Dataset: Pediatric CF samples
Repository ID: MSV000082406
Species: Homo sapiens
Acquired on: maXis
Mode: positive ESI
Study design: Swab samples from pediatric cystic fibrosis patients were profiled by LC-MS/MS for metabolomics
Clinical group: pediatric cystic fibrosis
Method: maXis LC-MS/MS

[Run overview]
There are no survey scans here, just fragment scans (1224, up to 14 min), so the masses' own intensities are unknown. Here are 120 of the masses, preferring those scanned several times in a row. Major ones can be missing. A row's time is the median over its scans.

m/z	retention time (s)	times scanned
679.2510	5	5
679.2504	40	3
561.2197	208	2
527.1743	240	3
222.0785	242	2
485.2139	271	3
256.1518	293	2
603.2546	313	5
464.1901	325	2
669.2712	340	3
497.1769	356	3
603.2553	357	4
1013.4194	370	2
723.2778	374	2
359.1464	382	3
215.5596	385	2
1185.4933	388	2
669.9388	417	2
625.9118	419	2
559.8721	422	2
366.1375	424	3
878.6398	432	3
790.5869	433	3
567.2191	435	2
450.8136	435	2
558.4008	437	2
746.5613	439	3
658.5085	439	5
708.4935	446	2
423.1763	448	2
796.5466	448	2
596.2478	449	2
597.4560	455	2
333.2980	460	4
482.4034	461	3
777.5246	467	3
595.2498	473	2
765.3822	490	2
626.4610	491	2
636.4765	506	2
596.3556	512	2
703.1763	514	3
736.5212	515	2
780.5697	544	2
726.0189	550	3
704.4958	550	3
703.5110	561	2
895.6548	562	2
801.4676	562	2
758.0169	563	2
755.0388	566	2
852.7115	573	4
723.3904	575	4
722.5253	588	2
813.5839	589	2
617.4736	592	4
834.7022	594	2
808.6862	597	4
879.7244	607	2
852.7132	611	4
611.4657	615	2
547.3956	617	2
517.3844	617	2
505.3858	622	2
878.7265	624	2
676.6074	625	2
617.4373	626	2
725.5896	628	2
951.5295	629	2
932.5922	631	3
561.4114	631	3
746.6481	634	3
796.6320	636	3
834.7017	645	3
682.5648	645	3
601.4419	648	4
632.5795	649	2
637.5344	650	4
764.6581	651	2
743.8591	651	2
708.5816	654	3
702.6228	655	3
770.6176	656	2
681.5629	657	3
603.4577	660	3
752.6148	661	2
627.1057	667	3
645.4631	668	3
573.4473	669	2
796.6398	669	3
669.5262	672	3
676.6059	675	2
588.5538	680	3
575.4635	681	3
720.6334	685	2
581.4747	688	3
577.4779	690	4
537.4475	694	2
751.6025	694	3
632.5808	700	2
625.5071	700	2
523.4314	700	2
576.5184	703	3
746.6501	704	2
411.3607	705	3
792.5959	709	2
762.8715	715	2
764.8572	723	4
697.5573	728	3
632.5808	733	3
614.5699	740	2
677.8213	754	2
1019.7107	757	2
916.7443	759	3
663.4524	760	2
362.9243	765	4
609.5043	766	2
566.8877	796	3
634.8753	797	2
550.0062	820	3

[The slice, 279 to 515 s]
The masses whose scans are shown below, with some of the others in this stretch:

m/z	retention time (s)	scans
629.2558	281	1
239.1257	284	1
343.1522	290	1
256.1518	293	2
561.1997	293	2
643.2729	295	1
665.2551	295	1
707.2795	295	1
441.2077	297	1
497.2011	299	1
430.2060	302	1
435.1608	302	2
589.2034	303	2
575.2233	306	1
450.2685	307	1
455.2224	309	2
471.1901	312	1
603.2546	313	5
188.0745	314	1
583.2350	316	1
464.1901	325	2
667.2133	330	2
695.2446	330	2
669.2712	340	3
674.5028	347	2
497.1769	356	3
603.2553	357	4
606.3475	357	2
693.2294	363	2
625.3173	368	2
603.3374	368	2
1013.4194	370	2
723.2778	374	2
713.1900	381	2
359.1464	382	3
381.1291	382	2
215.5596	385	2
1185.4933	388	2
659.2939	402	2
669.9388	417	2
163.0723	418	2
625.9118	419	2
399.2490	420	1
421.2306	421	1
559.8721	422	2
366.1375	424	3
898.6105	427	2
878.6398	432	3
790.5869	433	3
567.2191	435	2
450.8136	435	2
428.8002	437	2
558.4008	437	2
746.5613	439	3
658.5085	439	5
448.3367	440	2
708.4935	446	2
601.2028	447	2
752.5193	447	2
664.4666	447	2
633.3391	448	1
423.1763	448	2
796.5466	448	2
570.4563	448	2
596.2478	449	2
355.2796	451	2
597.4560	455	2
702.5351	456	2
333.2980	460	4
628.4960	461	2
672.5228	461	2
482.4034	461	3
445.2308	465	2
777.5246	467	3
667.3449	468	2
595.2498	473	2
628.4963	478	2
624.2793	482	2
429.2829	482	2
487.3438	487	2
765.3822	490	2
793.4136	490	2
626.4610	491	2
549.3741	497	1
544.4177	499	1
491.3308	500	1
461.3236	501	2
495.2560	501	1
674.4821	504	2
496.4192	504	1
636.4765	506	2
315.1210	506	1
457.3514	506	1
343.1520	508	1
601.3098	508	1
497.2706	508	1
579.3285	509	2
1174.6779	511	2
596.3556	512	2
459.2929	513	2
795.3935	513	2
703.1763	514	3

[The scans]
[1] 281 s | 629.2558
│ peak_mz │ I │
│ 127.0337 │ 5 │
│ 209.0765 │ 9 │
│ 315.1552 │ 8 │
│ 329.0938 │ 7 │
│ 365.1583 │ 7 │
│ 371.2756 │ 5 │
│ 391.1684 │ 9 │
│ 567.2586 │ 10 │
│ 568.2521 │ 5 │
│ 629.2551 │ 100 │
Best ion formula, uncertain: C31H42NaO12+. This scan alone may not settle the call.

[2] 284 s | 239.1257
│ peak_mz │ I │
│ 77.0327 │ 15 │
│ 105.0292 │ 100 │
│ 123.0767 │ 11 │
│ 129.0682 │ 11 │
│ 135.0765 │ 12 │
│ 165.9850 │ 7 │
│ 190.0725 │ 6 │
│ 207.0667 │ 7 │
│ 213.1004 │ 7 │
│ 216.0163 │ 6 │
Ion formula C13H19O4+; adduct and structure open. This scan alone may not settle the call. Some main peaks are unassigned, so the spectrum may be mixed.

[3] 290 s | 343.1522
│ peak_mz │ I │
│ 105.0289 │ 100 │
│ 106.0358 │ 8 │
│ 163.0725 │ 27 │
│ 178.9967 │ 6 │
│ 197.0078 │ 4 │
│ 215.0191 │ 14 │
Ion formula C20H23O5+; adduct and structure open. Some main peaks are unassigned, so the spectrum may be mixed.

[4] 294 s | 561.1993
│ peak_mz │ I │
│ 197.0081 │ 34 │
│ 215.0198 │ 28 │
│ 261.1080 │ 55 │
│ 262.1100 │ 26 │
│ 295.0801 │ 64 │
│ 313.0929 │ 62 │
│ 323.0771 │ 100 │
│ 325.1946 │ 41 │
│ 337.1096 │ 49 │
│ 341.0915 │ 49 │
Best ion formula, uncertain: C29H29F4N2O5+. Estimated probability 0.57.
Candidates for C29H28F4N2O5 [M+H]+, with the chance of each:
20% COCCCOC(=O)Cc1ccc(C)cc1OCc1cc(-c2ccnc(CN)c2F)c2occ(C(F)(F)F)c2c1
80% something else
Annotated peaks:
197.0081 C9H2F3NO+•
313.0929 C18H12F3N2+
323.0771 C19H10F3N2+
325.1946 C22H26FO+

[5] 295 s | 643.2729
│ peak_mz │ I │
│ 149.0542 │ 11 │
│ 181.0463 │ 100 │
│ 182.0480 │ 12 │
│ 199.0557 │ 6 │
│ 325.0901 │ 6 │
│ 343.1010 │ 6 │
Best ion formula, uncertain: C34H43O12+. The call may need more than this one scan. Some main peaks are unassigned, so the spectrum may be mixed.

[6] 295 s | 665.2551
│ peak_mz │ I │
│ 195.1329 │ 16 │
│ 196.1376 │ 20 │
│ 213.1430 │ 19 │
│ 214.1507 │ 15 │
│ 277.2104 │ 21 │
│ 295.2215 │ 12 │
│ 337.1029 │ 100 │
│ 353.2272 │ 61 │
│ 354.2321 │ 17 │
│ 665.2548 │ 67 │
No confident formula. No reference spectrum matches.

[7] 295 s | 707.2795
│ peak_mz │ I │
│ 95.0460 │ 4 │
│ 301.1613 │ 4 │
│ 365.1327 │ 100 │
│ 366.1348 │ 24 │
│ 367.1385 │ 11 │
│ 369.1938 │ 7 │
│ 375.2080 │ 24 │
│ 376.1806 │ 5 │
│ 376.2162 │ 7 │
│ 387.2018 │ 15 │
Best ion formula, uncertain: C40H44NaO10+. Estimated probability 0.54.
Annotated peaks:
95.0460 C4H8NaO+
301.1613 C13H26NaO6+
365.1327 C29H17+
387.2018 C19H31O8+

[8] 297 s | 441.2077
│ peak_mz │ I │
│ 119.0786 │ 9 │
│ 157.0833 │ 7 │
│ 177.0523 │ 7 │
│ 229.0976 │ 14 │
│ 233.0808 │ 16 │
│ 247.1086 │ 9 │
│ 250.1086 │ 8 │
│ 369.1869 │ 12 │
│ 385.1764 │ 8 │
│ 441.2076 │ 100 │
Best ion formula, uncertain: C20H34NaO9+. Another ion of the same compound would help confirm this.

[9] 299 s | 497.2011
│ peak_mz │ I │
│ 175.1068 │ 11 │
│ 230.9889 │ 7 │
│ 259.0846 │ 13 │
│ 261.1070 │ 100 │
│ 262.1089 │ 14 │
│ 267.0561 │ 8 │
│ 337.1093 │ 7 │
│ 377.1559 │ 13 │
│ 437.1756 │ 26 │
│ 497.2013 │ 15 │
No confident formula. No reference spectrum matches.

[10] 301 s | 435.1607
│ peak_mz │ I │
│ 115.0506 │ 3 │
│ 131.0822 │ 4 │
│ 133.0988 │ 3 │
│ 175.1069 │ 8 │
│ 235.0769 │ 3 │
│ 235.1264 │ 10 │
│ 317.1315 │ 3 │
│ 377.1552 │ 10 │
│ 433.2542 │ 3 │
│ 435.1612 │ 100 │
Best ion formula, uncertain: C20H28NaO9+. This scan alone may not settle the call.

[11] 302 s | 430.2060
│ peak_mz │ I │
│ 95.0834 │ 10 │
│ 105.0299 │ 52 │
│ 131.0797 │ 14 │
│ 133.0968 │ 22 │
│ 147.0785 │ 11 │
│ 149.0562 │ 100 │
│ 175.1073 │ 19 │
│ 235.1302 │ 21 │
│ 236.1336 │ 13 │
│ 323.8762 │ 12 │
Best ion formula, uncertain: C20H32NO9+. This scan alone may not settle the call. Some main peaks are unassigned, so the spectrum may be mixed.

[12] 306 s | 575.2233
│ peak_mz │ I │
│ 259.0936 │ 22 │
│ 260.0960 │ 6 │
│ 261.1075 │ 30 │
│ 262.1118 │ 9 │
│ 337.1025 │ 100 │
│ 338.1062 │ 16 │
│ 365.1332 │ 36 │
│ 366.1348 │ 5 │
Best ion formula, uncertain: C31H36NaO9+. Estimated probability 0.60.
Annotated peaks:
259.0936 C13H16NaO4+
365.1332 C20H22NaO5+

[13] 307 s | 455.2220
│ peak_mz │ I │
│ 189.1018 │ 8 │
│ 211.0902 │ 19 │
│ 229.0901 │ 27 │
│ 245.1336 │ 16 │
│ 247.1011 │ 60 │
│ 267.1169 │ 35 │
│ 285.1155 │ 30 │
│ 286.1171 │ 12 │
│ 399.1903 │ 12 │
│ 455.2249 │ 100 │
Best ion formula, uncertain: C21H36NaO9+. Another ion of the same compound would help confirm this.

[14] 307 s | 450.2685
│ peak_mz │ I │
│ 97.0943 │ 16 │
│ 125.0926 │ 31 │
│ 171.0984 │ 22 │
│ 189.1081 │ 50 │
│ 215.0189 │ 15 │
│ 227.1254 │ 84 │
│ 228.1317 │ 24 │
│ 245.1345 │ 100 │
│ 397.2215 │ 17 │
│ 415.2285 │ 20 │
Ion formula C21H40NO9+; adduct and structure open. This scan alone may not settle the call. Some main peaks are unassigned, so the spectrum may be mixed.

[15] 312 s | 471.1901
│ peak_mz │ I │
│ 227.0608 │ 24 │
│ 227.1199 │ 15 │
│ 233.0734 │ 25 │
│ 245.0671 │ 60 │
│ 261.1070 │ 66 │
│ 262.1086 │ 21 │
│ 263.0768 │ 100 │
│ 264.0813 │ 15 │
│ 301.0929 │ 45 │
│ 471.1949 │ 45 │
No confident formula. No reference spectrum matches.

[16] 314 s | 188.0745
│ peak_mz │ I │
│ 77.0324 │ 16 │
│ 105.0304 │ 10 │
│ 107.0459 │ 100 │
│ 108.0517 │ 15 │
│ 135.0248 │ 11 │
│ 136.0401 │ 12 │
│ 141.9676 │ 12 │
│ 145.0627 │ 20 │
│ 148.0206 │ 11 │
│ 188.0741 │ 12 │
No confident formula. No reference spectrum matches.

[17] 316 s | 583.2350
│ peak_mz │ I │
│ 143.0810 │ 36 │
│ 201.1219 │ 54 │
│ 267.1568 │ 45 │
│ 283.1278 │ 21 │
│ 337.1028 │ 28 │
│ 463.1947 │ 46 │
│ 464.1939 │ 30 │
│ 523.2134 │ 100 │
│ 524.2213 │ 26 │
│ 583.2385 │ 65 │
Mass differences fit C2H4O2 to 523.2134. Fragments with one fitting formula: 143.0810 C6H11N2O2+. No confident formula. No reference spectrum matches.

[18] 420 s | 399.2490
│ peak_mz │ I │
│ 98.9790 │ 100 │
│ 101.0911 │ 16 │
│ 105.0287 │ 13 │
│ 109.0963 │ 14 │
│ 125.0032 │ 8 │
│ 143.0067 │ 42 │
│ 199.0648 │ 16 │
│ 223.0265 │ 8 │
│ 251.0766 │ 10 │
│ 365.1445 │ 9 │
Best ion formula, uncertain: C18H40O7P+. Some main peaks are unassigned, so the spectrum may be mixed.

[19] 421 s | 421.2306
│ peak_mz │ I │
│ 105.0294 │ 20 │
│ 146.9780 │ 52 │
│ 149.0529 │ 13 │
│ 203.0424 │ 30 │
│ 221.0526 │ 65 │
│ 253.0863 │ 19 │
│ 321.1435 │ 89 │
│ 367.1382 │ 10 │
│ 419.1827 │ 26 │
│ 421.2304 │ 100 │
Tentatively Tri(butoxyethyl)phosphate, CCCCOCCOP(=O)(OCCOCCCC)OCCOCCCC (C18H39O7P, [M+Na]+).

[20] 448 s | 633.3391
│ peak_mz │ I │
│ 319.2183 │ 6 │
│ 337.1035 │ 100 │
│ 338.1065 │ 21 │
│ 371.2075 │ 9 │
Best ion formula, uncertain: C36H50NaO8+. Estimated probability 0.67.

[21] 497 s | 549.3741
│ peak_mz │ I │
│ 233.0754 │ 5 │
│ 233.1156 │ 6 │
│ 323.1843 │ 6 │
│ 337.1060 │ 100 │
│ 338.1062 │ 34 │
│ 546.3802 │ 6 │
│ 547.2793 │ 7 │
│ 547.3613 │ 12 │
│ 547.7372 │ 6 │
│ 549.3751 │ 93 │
Best ion formula, uncertain: C30H54NaO7+. Another ion of the same compound would help confirm this. Some main peaks are unassigned, so the spectrum may be mixed.

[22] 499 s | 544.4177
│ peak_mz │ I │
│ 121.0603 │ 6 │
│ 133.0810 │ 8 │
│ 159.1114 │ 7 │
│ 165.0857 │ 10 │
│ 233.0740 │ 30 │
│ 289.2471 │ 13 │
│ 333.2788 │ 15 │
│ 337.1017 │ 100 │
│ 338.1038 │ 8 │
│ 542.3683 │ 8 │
Best ion formula, uncertain: C30H58NO7+. This scan alone may not settle the call. Some main peaks are unassigned, so the spectrum may be mixed.

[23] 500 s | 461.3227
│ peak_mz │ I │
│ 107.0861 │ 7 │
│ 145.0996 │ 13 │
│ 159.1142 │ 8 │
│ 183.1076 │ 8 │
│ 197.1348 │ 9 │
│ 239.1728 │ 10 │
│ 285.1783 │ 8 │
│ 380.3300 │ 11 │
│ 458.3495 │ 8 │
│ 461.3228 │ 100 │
Best ion formula, uncertain: C28H45O5+. This scan alone may not settle the call.

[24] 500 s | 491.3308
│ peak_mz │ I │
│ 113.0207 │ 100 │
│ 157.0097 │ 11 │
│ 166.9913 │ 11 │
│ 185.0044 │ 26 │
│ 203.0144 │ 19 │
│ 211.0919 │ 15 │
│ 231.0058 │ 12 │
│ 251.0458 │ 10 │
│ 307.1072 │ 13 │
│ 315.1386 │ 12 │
Best ion formula, uncertain: C24H47N2O8+. Another ion of the same compound would help confirm this. Some main peaks are unassigned, so the spectrum may be mixed.

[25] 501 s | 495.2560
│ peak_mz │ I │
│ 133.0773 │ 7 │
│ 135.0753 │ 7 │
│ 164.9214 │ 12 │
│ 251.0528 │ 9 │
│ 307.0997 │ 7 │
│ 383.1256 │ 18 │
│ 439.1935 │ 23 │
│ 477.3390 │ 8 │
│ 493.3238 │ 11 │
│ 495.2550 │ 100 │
Best ion formula, uncertain: C24H40NaO9+. Another ion of the same compound would help confirm this.

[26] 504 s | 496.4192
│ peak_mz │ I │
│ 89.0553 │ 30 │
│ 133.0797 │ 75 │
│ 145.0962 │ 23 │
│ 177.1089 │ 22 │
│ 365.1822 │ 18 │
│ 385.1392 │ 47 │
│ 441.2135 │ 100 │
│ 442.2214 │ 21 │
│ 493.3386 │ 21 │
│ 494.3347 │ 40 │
Best ion formula, uncertain: C26H58NO7+. The call may need more than this one scan. Some main peaks are unassigned, so the spectrum may be mixed.

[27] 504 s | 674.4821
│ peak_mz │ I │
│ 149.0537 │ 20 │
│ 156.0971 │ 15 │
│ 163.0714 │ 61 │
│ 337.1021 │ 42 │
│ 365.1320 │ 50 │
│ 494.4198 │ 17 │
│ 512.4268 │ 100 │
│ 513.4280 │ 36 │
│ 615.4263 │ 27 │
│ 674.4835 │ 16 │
Probably HexCer 30:2;O4, C36H67NO10, as [M+H]+.

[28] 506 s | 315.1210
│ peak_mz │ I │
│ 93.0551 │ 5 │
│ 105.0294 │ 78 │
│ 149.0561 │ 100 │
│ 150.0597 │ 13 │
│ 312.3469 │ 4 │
Ion formula C18H19O5+; adduct and structure open. This scan alone may not settle the call. Some main peaks are unassigned, so the spectrum may be mixed.

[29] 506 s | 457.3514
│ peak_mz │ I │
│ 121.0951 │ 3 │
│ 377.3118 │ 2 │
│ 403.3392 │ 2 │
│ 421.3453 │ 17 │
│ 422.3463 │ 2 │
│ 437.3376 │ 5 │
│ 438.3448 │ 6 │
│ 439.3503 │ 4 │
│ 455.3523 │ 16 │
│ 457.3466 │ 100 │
No confident formula. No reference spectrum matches.

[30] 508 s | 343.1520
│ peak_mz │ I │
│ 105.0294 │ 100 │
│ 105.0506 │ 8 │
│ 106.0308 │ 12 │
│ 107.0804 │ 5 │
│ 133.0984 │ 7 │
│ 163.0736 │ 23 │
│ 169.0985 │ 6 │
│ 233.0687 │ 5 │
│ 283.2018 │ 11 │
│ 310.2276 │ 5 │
Ion formula C20H23O5+; adduct and structure open. Some main peaks are unassigned, so the spectrum may be mixed.

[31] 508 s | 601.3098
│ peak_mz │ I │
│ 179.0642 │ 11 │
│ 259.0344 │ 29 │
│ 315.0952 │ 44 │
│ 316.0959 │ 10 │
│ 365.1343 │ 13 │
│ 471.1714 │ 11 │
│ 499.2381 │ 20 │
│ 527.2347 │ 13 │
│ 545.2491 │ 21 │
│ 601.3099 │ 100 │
Ion C28H51NaO10P+, likely [M+Na]+ of C28H51O10P; structure open. Another ion of the same compound would help confirm this. Estimated probability 0.77.
Annotated peaks:
259.0344 C8H13NaO6P+
315.0952 C12H21NaO6P+
527.2347 C24H41NaO9P+ (C4H10O lost)
545.2491 C24H43NaO10P+ (C4H8 lost)
601.3099 C28H51NaO10P+ (precursor)

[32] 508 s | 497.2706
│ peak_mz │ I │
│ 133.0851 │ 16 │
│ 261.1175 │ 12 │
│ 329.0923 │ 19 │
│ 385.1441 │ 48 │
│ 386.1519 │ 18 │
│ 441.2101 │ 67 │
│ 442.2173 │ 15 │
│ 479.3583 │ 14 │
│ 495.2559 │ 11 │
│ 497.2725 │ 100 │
Best ion formula, uncertain: C24H42NaO9+. Another ion of the same compound would help confirm this. Estimated probability 0.58.
Annotated peaks:
133.0851 C6H13O3+
385.1441 C16H26NaO9+
441.2101 C20H34NaO9+ (C4H8 lost)
497.2725 C24H42NaO9+ (precursor)

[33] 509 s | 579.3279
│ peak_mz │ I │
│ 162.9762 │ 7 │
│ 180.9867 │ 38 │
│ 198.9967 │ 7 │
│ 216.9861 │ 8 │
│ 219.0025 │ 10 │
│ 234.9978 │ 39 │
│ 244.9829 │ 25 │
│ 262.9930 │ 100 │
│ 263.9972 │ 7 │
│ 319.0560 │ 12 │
Comes out with scan 31, and together they fit one molecule, C28H51O10P, as [M+Na]+ there and [M+H]+ here. That would make the ion C28H52O10P+.

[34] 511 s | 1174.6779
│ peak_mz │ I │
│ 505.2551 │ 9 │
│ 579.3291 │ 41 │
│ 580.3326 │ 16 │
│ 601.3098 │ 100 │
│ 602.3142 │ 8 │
Comes out with scan 31, and the two masses fit one molecule, C28H51O10P, as [M+Na]+ there and [2M+NH4]+ here. That would make the ion C56H106NO20P2+.

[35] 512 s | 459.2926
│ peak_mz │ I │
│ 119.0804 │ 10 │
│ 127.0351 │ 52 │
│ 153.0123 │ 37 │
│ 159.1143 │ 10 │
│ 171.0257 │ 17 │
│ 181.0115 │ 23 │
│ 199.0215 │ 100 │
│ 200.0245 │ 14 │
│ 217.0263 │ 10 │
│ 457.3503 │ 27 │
Best ion formula, uncertain: C24H43O8+. This scan alone may not settle the call. Some main peaks are unassigned, so the spectrum may be mixed.

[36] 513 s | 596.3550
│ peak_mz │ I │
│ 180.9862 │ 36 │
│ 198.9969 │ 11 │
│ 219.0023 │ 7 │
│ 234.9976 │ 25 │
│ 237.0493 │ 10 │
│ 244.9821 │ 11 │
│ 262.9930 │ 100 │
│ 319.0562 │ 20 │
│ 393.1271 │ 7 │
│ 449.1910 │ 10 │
Comes out with scan 31, and together they fit one molecule, C28H51O10P, as [M+Na]+ there and [M+NH4]+ here. That would make the ion C28H55NO10P+.

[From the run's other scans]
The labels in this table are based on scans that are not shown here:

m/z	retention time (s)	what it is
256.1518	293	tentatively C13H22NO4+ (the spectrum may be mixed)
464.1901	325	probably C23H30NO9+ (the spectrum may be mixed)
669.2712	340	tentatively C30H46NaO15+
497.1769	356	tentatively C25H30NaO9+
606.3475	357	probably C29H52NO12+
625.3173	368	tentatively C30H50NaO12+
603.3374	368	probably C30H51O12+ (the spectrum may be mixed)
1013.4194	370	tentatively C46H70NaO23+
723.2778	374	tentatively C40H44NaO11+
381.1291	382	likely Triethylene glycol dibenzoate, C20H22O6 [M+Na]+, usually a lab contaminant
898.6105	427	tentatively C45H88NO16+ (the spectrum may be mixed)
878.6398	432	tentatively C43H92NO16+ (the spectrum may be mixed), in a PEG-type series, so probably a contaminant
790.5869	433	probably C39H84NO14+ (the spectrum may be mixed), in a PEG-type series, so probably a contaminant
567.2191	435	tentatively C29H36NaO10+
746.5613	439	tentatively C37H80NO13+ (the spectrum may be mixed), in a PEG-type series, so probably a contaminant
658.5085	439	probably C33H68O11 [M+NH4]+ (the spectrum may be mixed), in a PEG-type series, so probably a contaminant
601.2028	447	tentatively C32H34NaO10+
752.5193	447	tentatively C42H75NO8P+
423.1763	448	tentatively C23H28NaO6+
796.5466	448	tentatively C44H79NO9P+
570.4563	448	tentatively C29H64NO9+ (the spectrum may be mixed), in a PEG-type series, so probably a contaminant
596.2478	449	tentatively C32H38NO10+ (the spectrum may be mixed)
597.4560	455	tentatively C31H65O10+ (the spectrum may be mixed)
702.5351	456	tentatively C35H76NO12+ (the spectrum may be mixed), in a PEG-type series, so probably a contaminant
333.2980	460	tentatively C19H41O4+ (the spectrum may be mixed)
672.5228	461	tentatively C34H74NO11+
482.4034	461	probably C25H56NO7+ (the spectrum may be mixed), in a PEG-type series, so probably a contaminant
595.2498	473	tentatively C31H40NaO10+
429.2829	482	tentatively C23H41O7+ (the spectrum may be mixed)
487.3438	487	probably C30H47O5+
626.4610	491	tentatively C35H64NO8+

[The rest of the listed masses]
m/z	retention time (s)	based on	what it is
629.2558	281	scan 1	tentatively C31H42NaO12+
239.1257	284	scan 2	probably C13H19O4+ (the spectrum may be mixed)
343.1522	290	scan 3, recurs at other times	probably C20H23O5+ (the spectrum may be mixed) (perhaps background, or a peak's tail)
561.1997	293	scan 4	tentatively C29H29F4N2O5+
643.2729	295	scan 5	tentatively C34H43O12+ (the spectrum may be mixed)
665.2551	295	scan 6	no label
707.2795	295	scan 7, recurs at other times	tentatively C40H44NaO10+ (perhaps background, or a peak's tail)
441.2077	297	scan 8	tentatively C20H34NaO9+
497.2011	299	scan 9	no label
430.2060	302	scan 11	tentatively C20H32NO9+ (the spectrum may be mixed)
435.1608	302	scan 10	tentatively C20H28NaO9+
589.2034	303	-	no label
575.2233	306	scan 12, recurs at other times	tentatively C31H36NaO9+ (perhaps background, or a peak's tail)
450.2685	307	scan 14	probably C21H40NO9+ (the spectrum may be mixed)
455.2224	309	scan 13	tentatively C21H36NaO9+
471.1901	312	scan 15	no label
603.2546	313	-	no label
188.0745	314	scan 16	no label
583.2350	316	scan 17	no label
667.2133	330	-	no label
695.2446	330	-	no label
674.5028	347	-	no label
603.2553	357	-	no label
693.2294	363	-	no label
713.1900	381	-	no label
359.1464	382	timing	probably [M+H]+ of the molecule that gives 381.1291 (likely Triethylene glycol dibenzoate), usually a lab contaminant
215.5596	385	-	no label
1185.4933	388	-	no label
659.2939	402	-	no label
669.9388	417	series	likely an ethoxylated polymer, in a series 44.026 Da apart in neutral mass
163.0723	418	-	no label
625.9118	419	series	likely an ethoxylated polymer, in a series 44.026 Da apart in neutral mass
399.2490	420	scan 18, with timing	probably [M+H]+ of the molecule that gives 421.2306 (tentatively Tri(butoxyethyl)phosphate), usually a lab contaminant
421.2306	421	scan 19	tentatively Tri(butoxyethyl)phosphate, C18H39O7P [M+Na]+, usually a lab contaminant
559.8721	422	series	likely an ethoxylated polymer, in a series 44.026 Da apart in neutral mass
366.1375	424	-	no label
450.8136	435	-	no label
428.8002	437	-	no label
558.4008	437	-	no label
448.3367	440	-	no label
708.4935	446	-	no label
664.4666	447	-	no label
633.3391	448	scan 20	tentatively C36H50NaO8+
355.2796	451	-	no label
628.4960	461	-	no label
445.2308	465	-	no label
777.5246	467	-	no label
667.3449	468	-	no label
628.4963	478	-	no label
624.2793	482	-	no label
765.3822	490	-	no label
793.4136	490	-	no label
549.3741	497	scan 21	tentatively C30H54NaO7+ (the spectrum may be mixed)
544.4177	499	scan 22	tentatively C30H58NO7+ (the spectrum may be mixed)
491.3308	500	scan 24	tentatively C24H47N2O8+ (the spectrum may be mixed)
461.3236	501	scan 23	tentatively C28H45O5+
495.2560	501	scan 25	tentatively C24H40NaO9+
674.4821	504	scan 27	likely HexCer 30:2;O4, C36H67NO10 [M+H]+
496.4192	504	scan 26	tentatively C26H58NO7+ (the spectrum may be mixed)
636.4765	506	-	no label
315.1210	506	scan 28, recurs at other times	probably C18H19O5+ (the spectrum may be mixed) (perhaps background, or a peak's tail)
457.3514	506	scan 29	no label
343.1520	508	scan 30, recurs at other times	probably C20H23O5+ (the spectrum may be mixed) (perhaps background, or a peak's tail)
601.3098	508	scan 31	probably C28H51O10P [M+Na]+
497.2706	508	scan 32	tentatively C24H42NaO9+
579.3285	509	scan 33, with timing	probably [M+H]+ of the molecule that gives 601.3098 (C28H51O10P)
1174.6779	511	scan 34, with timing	probably [2M+NH4]+ of the molecule that gives 601.3098 (C28H51O10P)
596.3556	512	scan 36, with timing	probably [M+NH4]+ of the molecule that gives 601.3098 (C28H51O10P)
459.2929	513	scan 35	tentatively C24H43O8+ (the spectrum may be mixed)
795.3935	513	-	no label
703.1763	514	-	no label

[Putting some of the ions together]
- At 382 s, 2 masses probably come from one molecule, likely Triethylene glycol dibenzoate (C20H22O6), usually a lab contaminant: 381.1291 [M+Na]+ and 359.1464 [M+H]+.
- At 421 s, 2 masses probably come from one molecule, tentatively Tri(butoxyethyl)phosphate (C18H39O7P), usually a lab contaminant: 421.2306 [M+Na]+ and 399.2490 [M+H]+.
- At 508 s, 4 masses probably come from one molecule, C28H51O10P: 601.3098 [M+Na]+, 579.3285 [M+H]+, 596.3556 [M+NH4]+ and 1174.6779 [2M+NH4]+.